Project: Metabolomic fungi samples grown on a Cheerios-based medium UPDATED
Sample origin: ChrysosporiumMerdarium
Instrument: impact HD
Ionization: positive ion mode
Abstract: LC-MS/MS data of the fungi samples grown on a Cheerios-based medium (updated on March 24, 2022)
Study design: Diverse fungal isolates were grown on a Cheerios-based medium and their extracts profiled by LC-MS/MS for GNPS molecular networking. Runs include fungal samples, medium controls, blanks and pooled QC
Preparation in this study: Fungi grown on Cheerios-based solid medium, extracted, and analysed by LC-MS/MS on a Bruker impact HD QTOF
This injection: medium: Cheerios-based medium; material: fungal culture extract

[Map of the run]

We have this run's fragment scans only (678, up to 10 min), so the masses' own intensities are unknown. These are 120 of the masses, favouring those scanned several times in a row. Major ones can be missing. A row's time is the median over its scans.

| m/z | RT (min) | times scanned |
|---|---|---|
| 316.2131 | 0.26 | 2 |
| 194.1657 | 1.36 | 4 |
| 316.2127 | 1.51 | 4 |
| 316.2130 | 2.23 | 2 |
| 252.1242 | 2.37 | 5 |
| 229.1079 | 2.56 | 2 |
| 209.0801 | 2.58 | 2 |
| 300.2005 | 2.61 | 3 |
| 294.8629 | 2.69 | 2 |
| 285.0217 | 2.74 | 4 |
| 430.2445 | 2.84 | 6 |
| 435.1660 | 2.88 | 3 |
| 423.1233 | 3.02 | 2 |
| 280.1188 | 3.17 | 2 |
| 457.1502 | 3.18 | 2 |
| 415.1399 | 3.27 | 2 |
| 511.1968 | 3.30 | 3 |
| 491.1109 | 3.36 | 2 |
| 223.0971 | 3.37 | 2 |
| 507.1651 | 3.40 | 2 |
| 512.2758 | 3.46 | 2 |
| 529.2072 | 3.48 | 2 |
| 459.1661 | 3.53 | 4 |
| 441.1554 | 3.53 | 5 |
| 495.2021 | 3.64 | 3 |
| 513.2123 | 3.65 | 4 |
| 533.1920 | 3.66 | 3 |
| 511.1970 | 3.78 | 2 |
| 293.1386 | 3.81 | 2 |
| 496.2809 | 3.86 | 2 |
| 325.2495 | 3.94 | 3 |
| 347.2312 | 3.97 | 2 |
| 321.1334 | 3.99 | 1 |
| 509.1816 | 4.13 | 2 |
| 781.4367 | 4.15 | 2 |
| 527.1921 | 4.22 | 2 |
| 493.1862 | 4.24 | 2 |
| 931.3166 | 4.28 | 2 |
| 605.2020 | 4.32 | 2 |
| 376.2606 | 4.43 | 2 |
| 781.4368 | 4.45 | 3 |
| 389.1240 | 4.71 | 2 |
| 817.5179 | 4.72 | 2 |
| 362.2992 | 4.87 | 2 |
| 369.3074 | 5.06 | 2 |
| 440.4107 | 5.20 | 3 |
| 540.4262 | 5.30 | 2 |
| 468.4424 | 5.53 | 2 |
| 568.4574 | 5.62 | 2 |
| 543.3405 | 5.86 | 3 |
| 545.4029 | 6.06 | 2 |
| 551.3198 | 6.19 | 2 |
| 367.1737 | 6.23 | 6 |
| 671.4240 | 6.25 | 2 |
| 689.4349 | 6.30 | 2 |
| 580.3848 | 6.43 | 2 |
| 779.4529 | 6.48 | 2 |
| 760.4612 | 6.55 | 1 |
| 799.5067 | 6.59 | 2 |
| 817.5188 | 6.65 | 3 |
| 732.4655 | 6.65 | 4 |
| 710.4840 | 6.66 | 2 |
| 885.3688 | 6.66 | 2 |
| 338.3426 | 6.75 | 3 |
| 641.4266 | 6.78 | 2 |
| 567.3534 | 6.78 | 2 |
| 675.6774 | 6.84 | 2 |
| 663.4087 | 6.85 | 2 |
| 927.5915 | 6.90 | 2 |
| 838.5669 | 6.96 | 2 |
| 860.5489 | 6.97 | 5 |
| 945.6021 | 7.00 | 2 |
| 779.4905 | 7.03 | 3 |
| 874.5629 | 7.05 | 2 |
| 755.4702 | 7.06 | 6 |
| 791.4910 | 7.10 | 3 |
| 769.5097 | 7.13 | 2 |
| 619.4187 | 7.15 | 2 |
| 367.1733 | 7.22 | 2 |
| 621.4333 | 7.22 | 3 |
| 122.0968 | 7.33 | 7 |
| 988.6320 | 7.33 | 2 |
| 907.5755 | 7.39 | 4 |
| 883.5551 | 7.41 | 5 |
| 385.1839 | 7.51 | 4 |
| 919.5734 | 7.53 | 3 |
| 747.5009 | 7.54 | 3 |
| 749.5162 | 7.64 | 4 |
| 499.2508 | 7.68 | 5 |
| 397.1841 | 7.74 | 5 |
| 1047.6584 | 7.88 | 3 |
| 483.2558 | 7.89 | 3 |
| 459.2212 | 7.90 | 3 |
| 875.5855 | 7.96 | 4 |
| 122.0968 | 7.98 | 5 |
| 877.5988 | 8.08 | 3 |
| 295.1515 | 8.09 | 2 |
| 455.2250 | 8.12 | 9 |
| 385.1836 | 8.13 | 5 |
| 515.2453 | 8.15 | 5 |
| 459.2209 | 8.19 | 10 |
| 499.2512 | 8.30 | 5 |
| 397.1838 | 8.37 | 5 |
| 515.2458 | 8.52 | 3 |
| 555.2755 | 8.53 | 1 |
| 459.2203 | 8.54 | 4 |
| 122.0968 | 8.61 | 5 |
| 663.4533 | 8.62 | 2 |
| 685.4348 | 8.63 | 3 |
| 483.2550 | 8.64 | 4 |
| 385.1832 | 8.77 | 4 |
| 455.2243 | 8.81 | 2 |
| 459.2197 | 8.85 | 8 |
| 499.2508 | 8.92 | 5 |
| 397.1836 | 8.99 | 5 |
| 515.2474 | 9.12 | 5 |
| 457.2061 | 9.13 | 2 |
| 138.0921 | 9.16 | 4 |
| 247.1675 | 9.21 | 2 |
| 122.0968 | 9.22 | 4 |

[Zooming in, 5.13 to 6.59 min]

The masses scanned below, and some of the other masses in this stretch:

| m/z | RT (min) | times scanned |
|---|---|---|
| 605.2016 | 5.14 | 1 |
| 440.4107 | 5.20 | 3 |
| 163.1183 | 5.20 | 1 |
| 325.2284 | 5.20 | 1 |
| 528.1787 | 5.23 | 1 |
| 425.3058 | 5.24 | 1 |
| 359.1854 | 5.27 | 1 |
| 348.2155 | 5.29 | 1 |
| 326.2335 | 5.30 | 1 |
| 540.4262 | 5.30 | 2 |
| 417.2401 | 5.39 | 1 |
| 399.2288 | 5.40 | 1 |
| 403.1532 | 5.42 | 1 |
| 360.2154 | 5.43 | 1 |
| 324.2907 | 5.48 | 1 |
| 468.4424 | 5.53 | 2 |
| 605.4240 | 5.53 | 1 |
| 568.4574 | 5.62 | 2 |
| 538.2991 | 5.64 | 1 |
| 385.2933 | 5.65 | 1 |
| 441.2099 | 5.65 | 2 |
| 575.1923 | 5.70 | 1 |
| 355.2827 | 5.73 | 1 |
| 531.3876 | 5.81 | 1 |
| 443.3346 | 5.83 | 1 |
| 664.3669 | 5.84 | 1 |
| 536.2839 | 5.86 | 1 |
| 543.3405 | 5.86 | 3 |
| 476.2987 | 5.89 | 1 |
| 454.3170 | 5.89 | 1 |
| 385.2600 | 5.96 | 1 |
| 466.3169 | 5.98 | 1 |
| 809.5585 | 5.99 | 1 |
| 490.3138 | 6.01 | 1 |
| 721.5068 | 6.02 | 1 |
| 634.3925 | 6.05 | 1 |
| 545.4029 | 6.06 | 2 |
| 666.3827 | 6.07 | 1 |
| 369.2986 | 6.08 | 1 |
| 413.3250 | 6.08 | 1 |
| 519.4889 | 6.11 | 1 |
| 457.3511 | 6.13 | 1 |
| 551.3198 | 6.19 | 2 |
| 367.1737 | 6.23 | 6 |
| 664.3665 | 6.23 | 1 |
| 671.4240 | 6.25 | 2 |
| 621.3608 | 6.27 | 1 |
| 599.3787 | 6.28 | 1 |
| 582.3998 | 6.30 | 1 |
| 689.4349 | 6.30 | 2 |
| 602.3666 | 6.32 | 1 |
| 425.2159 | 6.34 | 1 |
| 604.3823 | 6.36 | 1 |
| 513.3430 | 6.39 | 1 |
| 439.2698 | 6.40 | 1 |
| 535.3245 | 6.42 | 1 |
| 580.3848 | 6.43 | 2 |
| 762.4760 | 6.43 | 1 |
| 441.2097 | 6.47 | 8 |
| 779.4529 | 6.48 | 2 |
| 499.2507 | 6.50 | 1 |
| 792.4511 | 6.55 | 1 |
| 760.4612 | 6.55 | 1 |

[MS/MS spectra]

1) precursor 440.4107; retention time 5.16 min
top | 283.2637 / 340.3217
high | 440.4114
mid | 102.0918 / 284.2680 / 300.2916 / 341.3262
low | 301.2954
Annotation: Ion C27H54NO3+, likely [M+H]+ of C27H53NO3; structure open.
Assigned peaks: 102.0918 C5H12NO+; 283.2637 C18H35O2+; 300.2916 C18H38NO2+; 340.3217 C21H42NO2+; 440.4114 C27H54NO3+ precursor
Possible structures for C27H53NO3 [M+H]+ (probability): 20% CCCCCCCCCCCCCCCC(=O)OCCN1C(C)(C)CC(O)CC1(C)C (in silico); 80% not listed

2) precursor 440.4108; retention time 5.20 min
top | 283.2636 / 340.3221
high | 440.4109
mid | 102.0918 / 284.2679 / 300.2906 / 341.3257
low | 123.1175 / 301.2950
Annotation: Ion C27H54NO3+, likely [M+H]+ of C27H53NO3; structure open.
Assigned peaks: 102.0918 C5H12NO+; 123.1175 C9H15+; 283.2636 C18H35O2+; 300.2906 C18H38NO2+; 340.3221 C21H42NO2+; 440.4109 C27H54NO3+ precursor
Possible structures for C27H53NO3 [M+H]+ (probability): 20% CCCCCCCCCCCCCCCC(=O)OCCN1C(C)(C)CC(O)CC1(C)C (in silico); 80% not listed

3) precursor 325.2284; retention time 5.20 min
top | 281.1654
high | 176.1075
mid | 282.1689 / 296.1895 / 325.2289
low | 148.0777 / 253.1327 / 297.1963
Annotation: The ion is C21H29N2O+.
Assigned peaks: 176.1075 C11H14NO+; 281.1654 C18H21N2O+ loss of C3H8; 296.1895 C19H24N2O+•; 325.2289 C21H29N2O+ precursor

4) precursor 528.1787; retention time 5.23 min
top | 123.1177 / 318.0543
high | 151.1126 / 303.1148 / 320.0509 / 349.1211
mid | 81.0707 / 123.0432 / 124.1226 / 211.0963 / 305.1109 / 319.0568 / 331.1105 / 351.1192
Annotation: Fragments with one fitting formula: 151.1126 C10H15O+, 123.1177 C9H15+, 81.0707 C6H9+.

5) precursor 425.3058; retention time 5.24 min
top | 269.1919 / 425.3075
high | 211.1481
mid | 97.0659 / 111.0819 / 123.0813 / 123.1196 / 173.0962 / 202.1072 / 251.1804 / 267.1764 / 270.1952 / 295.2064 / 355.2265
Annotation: The ion is C28H41O3+.
Assigned peaks: 97.0659 C6H9O+; 123.0813 C8H11O+; 173.0962 C12H13O+; 211.1481 C16H19+; 251.1804 C19H23+; 267.1764 C19H23O+; 269.1919 C19H25O+; 295.2064 C21H27O+; 355.2265 C23H31O3+ loss of C5H10; 425.3075 C28H41O3+ precursor

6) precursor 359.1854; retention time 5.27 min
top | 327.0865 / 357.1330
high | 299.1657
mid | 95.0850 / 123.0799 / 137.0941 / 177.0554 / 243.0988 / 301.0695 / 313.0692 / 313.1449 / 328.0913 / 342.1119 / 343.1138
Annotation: The ion is C21H27O5+. A better scan would help confirm this. Much of the strong signal is not assigned to this ion.

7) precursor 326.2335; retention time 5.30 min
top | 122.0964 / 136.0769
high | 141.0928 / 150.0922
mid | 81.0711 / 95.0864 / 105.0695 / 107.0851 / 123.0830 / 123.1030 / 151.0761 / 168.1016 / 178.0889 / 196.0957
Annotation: Ion C18H32NO4+, likely [M+H]+ of C18H31NO4; structure open.
Assigned peaks: 81.0711 C6H9+; 95.0864 C7H11+; 105.0695 C8H9+; 107.0851 C8H11+; 122.0964 C8H12N+; 136.0769 C8H10NO+; 150.0922 C9H12NO+; 151.0761 C9H11O2+; 168.1016 C9H14NO2+

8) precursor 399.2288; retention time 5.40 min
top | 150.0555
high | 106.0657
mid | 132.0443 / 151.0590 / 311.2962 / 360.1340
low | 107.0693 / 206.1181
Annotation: Ion C23H31N2O4+, likely [M+H]+ of C23H30N2O4; structure open.
Assigned peaks: 106.0657 C7H8N+; 132.0443 C8H6NO+; 150.0555 C8H8NO2+
Possible structures for C23H30N2O4 [M+H]+ (probability): 20% CCCCOC(=O)Nc1ccc(Cc2ccc(NC(=O)OCCCC)cc2)cc1; 19% CC(C)COC(=O)Nc1ccc(Cc2ccc(NC(=O)OCC(C)C)cc2)cc1; 61% not listed

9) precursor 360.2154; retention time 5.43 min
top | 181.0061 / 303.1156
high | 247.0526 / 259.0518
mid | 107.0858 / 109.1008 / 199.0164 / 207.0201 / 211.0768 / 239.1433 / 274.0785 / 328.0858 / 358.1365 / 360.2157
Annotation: Fragments with one fitting formula: 109.1008 C8H13+, 107.0858 C8H11+.

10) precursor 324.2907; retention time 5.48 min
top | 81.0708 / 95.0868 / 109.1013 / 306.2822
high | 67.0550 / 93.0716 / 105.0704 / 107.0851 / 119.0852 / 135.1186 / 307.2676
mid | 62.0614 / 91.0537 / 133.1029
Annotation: The ion is C20H38NO2+.
Assigned peaks: 67.0550 C5H7+; 81.0708 C6H9+; 91.0537 C7H7+; 95.0868 C7H11+; 105.0704 C8H9+; 107.0851 C8H11+; 109.1013 C8H13+; 119.0852 C9H11+; 306.2822 C20H36NO+ loss of H2O

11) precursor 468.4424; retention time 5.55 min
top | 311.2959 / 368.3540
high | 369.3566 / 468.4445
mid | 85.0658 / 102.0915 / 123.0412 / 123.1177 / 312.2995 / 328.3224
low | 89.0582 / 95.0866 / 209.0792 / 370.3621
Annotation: Tentatively CCCCCCCCCCCCCCCCCC(=O)OCCN1C(C)(C)CC(O)CC1(C)C or a related isomer (C29H57NO3, [M+H]+). Class: Fatty Acyls.
Assigned peaks: 85.0658 C5H9O+; 95.0866 C7H11+; 102.0915 C5H12NO+; 123.1177 C9H15+; 311.2959 C20H39O2+; 328.3224 C20H42NO2+; 368.3540 C23H46NO2+; 468.4445 C29H58NO3+ precursor

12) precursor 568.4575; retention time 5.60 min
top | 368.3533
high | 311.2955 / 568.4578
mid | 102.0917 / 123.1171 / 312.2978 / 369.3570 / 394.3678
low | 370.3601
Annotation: Ion C33H62NO6+, likely [M+H]+ of C33H61NO6; structure open.
Assigned peaks: 102.0917 C5H12NO+; 123.1171 C9H15+; 311.2955 C20H39O2+; 368.3533 C23H46NO2+; 394.3678 C25H48NO2+; 568.4578 C33H62NO6+ precursor
Possible structures for C33H61NO6 [M+H]+ (probability): 21% CCCCCCCCCCCCCCCCCC(=O)OCCN1C(C)(C)CC(OC(=O)CCC(=O)O)CC1(C)C (in silico); 79% not listed

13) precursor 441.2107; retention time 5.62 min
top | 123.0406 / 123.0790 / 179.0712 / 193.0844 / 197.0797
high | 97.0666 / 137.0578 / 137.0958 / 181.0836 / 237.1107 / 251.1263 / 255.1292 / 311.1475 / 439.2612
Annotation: Unknown.

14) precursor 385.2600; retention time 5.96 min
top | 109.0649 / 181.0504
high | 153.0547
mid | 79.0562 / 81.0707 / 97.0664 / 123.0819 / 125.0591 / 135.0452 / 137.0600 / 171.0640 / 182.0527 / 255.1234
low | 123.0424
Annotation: Ion C21H37O6+, likely [M+H]+ of C21H36O6; structure open.
Assigned peaks: 81.0707 C6H9+; 109.0649 C7H9O+; 123.0819 C8H11O+; 125.0591 C7H9O2+; 135.0452 C8H7O2+; 153.0547 C8H9O3+; 181.0504 C9H9O4+; 255.1234 C13H19O5+
Possible structures for C21H36O6 [M+H]+ (probability): 11% tributyl cyclohexane-1,2,3-tricarboxylate, CCCCOC(=O)C1CCCC(C(=O)OCCCC)C1C(=O)OCCCC; 7% tributyl cyclohexane-1,2,4-tricarboxylate, CCCCOC(=O)C1CCC(C(=O)OCCCC)C(C(=O)OCCCC)C1; 4% tributyl cyclohexane-1,3,5-tricarboxylate, CCCCOC(=O)C1CC(C(=O)OCCCC)CC(C(=O)OCCCC)C1; 3% tris(2-methylpropyl) cyclohexane-1,2,3-tricarboxylate, CC(C)COC(=O)C1CCCC(C(=O)OCC(C)C)C1C(=O)OCC(C)C; 75% not listed

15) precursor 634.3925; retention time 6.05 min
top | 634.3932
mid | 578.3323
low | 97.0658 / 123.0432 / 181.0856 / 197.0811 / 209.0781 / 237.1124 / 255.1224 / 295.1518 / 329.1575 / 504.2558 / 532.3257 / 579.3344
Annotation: Neutral losses: C4H8 to 578.3323. Fragments with one fitting formula: 97.0658 C6H9O+.

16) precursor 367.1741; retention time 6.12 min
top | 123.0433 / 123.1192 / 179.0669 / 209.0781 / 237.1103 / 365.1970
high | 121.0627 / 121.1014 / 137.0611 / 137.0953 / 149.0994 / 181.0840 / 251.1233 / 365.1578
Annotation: Best ion formula, uncertain: C19H27O7+. A better scan would help confirm this.

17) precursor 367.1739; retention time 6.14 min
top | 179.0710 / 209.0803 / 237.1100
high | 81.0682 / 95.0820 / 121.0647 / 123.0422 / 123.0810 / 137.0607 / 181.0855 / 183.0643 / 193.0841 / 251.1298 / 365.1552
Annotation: Best ion formula, uncertain: C19H27O7+. A better scan would help confirm this.

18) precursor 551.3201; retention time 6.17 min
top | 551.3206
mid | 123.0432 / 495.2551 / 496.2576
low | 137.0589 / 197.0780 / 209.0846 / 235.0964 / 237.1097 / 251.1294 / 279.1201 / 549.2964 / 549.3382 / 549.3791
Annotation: Unknown.

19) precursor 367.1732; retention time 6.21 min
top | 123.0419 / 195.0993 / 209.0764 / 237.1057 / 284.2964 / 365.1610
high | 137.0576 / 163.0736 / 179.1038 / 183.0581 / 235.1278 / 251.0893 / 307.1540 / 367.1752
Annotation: Best ion formula, uncertain: C19H27O7+. A better scan would help confirm this. Much of the strong signal is not assigned to this ion.

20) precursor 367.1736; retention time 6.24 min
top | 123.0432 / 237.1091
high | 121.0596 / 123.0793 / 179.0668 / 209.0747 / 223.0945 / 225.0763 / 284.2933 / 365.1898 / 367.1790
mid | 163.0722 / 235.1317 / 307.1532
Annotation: Best ion formula, uncertain: C19H27O7+. A better scan would help confirm this.

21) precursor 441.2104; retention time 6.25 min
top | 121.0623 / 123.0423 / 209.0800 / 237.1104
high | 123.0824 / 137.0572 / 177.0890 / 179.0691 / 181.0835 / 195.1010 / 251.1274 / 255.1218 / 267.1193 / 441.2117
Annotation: Ion C20H34NaO9+, likely [M+Na]+ of C20H34O9; structure open. A better scan would help confirm this.
Assigned peaks: 121.0623 C6H10NaO+; 177.0890 C9H14NaO2+; 179.0691 C8H12NaO3+; 181.0835 C8H14NaO3+; 237.1104 C11H18NaO4+; 267.1193 C12H20NaO5+; 441.2117 C20H34NaO9+ precursor

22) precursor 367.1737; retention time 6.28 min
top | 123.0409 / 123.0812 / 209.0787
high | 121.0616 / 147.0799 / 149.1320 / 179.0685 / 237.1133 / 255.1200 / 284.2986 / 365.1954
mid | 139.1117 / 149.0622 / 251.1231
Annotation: Best ion formula, uncertain: C19H27O7+. A better scan would help confirm this.

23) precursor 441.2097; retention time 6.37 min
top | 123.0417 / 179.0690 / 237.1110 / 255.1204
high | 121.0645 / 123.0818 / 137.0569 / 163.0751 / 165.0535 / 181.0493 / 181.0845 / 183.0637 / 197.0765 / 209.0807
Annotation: Ion C20H34NaO9+, likely [M+Na]+ of C20H34O9; structure open. A better scan would help confirm this.
Assigned peaks: 121.0645 C8H9O+; 123.0818 C8H11O+; 163.0751 C10H11O2+; 165.0535 C7H10NaO3+; 179.0690 C8H12NaO3+; 181.0493 C9H9O4+; 181.0845 C8H14NaO3+; 183.0637 C7H12NaO4+; 237.1110 C11H18NaO4+; 255.1204 C11H20NaO5+

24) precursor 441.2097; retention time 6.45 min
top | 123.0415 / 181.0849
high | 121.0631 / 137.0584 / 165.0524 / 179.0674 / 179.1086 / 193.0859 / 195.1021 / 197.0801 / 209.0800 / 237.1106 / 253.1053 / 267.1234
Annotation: Ion C20H34NaO9+, likely [M+Na]+ of C20H34O9; structure open. A better scan would help confirm this.
Assigned peaks: 121.0631 C6H10NaO+; 165.0524 C7H10NaO3+; 179.0674 C8H12NaO3+; 181.0849 C8H14NaO3+; 193.0859 C11H13O3+; 195.1021 C11H15O3+; 237.1106 C11H18NaO4+; 253.1053 C11H18NaO5+; 267.1234 C14H19O5+

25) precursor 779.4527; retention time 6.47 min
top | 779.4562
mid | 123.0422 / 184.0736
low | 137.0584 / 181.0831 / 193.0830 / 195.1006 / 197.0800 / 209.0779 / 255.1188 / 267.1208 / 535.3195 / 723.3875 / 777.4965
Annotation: Neutral losses: C4H8 to 723.3875.

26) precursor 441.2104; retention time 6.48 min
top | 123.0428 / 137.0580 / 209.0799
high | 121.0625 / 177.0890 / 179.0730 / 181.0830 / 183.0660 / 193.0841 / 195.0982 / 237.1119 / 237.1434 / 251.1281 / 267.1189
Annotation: Ion C20H34NaO9+, likely [M+Na]+ of C20H34O9; structure open. A better scan would help confirm this.
Assigned peaks: 121.0625 C6H10NaO+; 177.0890 C9H14NaO2+; 181.0830 C8H14NaO3+; 183.0660 C9H11O4+; 193.0841 C9H14NaO3+; 251.1281 C14H19O4+

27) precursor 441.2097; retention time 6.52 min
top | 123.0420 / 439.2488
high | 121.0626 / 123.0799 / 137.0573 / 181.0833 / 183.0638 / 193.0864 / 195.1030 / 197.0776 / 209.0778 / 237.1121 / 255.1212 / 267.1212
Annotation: Ion C20H34NaO9+, likely [M+Na]+ of C20H34O9; structure open. A better scan would help confirm this.
Assigned peaks: 121.0626 C6H10NaO+; 123.0799 C8H11O+; 181.0833 C8H14NaO3+; 183.0638 C7H12NaO4+; 193.0864 C11H13O3+; 195.1030 C11H15O3+; 237.1121 C13H17O4+; 255.1212 C11H20NaO5+; 267.1212 C12H20NaO5+

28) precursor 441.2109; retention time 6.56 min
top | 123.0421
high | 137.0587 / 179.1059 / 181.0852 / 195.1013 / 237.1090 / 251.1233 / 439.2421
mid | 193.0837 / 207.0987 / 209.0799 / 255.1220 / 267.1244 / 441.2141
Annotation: Ion C20H34NaO9+, likely [M+Na]+ of C20H34O9; structure open. A better scan would help confirm this.
Assigned peaks: 179.1059 C9H16NaO2+; 181.0852 C8H14NaO3+; 193.0837 C9H14NaO3+; 195.1013 C11H15O3+; 207.0987 C10H16NaO3+; 237.1090 C11H18NaO4+; 267.1244 C14H19O5+; 441.2141 C20H34NaO9+ precursor

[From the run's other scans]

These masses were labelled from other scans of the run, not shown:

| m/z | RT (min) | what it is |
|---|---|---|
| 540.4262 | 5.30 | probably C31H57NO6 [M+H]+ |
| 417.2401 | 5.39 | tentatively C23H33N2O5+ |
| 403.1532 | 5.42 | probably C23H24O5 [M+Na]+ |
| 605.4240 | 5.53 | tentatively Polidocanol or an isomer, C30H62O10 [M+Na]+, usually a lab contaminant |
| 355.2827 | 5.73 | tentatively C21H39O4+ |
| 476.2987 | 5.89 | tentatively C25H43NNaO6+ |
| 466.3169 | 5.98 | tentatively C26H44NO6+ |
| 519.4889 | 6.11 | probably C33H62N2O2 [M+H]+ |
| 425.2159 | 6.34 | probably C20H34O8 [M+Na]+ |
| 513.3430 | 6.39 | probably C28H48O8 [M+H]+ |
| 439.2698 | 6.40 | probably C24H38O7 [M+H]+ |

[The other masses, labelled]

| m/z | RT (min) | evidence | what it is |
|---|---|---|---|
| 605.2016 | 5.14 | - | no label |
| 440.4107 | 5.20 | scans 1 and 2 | probably C27H53NO3 [M+H]+ |
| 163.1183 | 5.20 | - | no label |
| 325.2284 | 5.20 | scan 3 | C21H29N2O+ |
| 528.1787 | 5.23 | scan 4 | no label |
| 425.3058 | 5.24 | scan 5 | C28H41O3+ |
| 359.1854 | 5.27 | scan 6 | probably C21H27O5+ (the spectrum may be mixed) |
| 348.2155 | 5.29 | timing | probably [M+Na]+ of the molecule that gives 326.2335 (C18H31NO4) |
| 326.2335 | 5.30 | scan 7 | probably C18H31NO4 [M+H]+ |
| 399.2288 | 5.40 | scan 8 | probably C23H30N2O4 [M+H]+ |
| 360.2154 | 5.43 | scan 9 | no label |
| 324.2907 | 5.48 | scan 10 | C20H38NO2+ |
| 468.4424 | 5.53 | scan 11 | tentatively CCCCCCCCCCCCCCCCCC(=O)OCCN1C(C)(C)CC(O)CC1(C)C or an isomer, C29H57NO3 [M+H]+, usually a lab contaminant |
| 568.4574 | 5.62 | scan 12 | probably C33H61NO6 [M+H]+ |
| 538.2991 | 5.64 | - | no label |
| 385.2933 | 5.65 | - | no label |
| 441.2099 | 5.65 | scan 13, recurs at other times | no label (perhaps background, or a peak's tail) |
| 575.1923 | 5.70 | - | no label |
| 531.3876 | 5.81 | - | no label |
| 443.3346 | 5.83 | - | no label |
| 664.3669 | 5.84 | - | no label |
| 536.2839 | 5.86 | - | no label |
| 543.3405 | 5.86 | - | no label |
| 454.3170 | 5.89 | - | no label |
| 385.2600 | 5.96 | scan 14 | probably C21H36O6 [M+H]+ |
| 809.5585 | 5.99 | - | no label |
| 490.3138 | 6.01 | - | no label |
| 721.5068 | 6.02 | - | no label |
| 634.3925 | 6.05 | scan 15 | no label |
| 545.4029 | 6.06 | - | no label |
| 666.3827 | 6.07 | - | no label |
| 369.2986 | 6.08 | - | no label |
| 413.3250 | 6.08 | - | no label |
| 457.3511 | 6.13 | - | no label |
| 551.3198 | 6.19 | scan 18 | no label |
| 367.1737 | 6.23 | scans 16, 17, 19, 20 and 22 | tentatively C19H27O7+ |
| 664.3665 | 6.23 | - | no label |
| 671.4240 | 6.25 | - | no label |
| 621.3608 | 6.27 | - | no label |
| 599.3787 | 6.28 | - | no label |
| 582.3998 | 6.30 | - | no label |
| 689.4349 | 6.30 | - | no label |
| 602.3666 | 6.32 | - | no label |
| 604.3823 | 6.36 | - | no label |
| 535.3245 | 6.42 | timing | probably [M+Na]+ of the molecule that gives 513.3430 (C28H48O8) |
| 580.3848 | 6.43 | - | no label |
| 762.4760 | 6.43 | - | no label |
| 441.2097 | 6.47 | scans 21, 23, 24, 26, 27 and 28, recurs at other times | probably C20H34O9 [M+Na]+ (perhaps background, or a peak's tail) |
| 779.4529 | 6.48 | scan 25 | no label |
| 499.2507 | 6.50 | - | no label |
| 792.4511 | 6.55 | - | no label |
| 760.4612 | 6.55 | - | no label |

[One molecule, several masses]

- At 5.30 min, 2 masses probably come from one molecule, C18H31NO4: 326.2335 [M+H]+ and 348.2155 [M+Na]+.
- At 6.39 min, 2 masses probably come from one molecule, C28H48O8: 513.3430 [M+H]+ and 535.3245 [M+Na]+.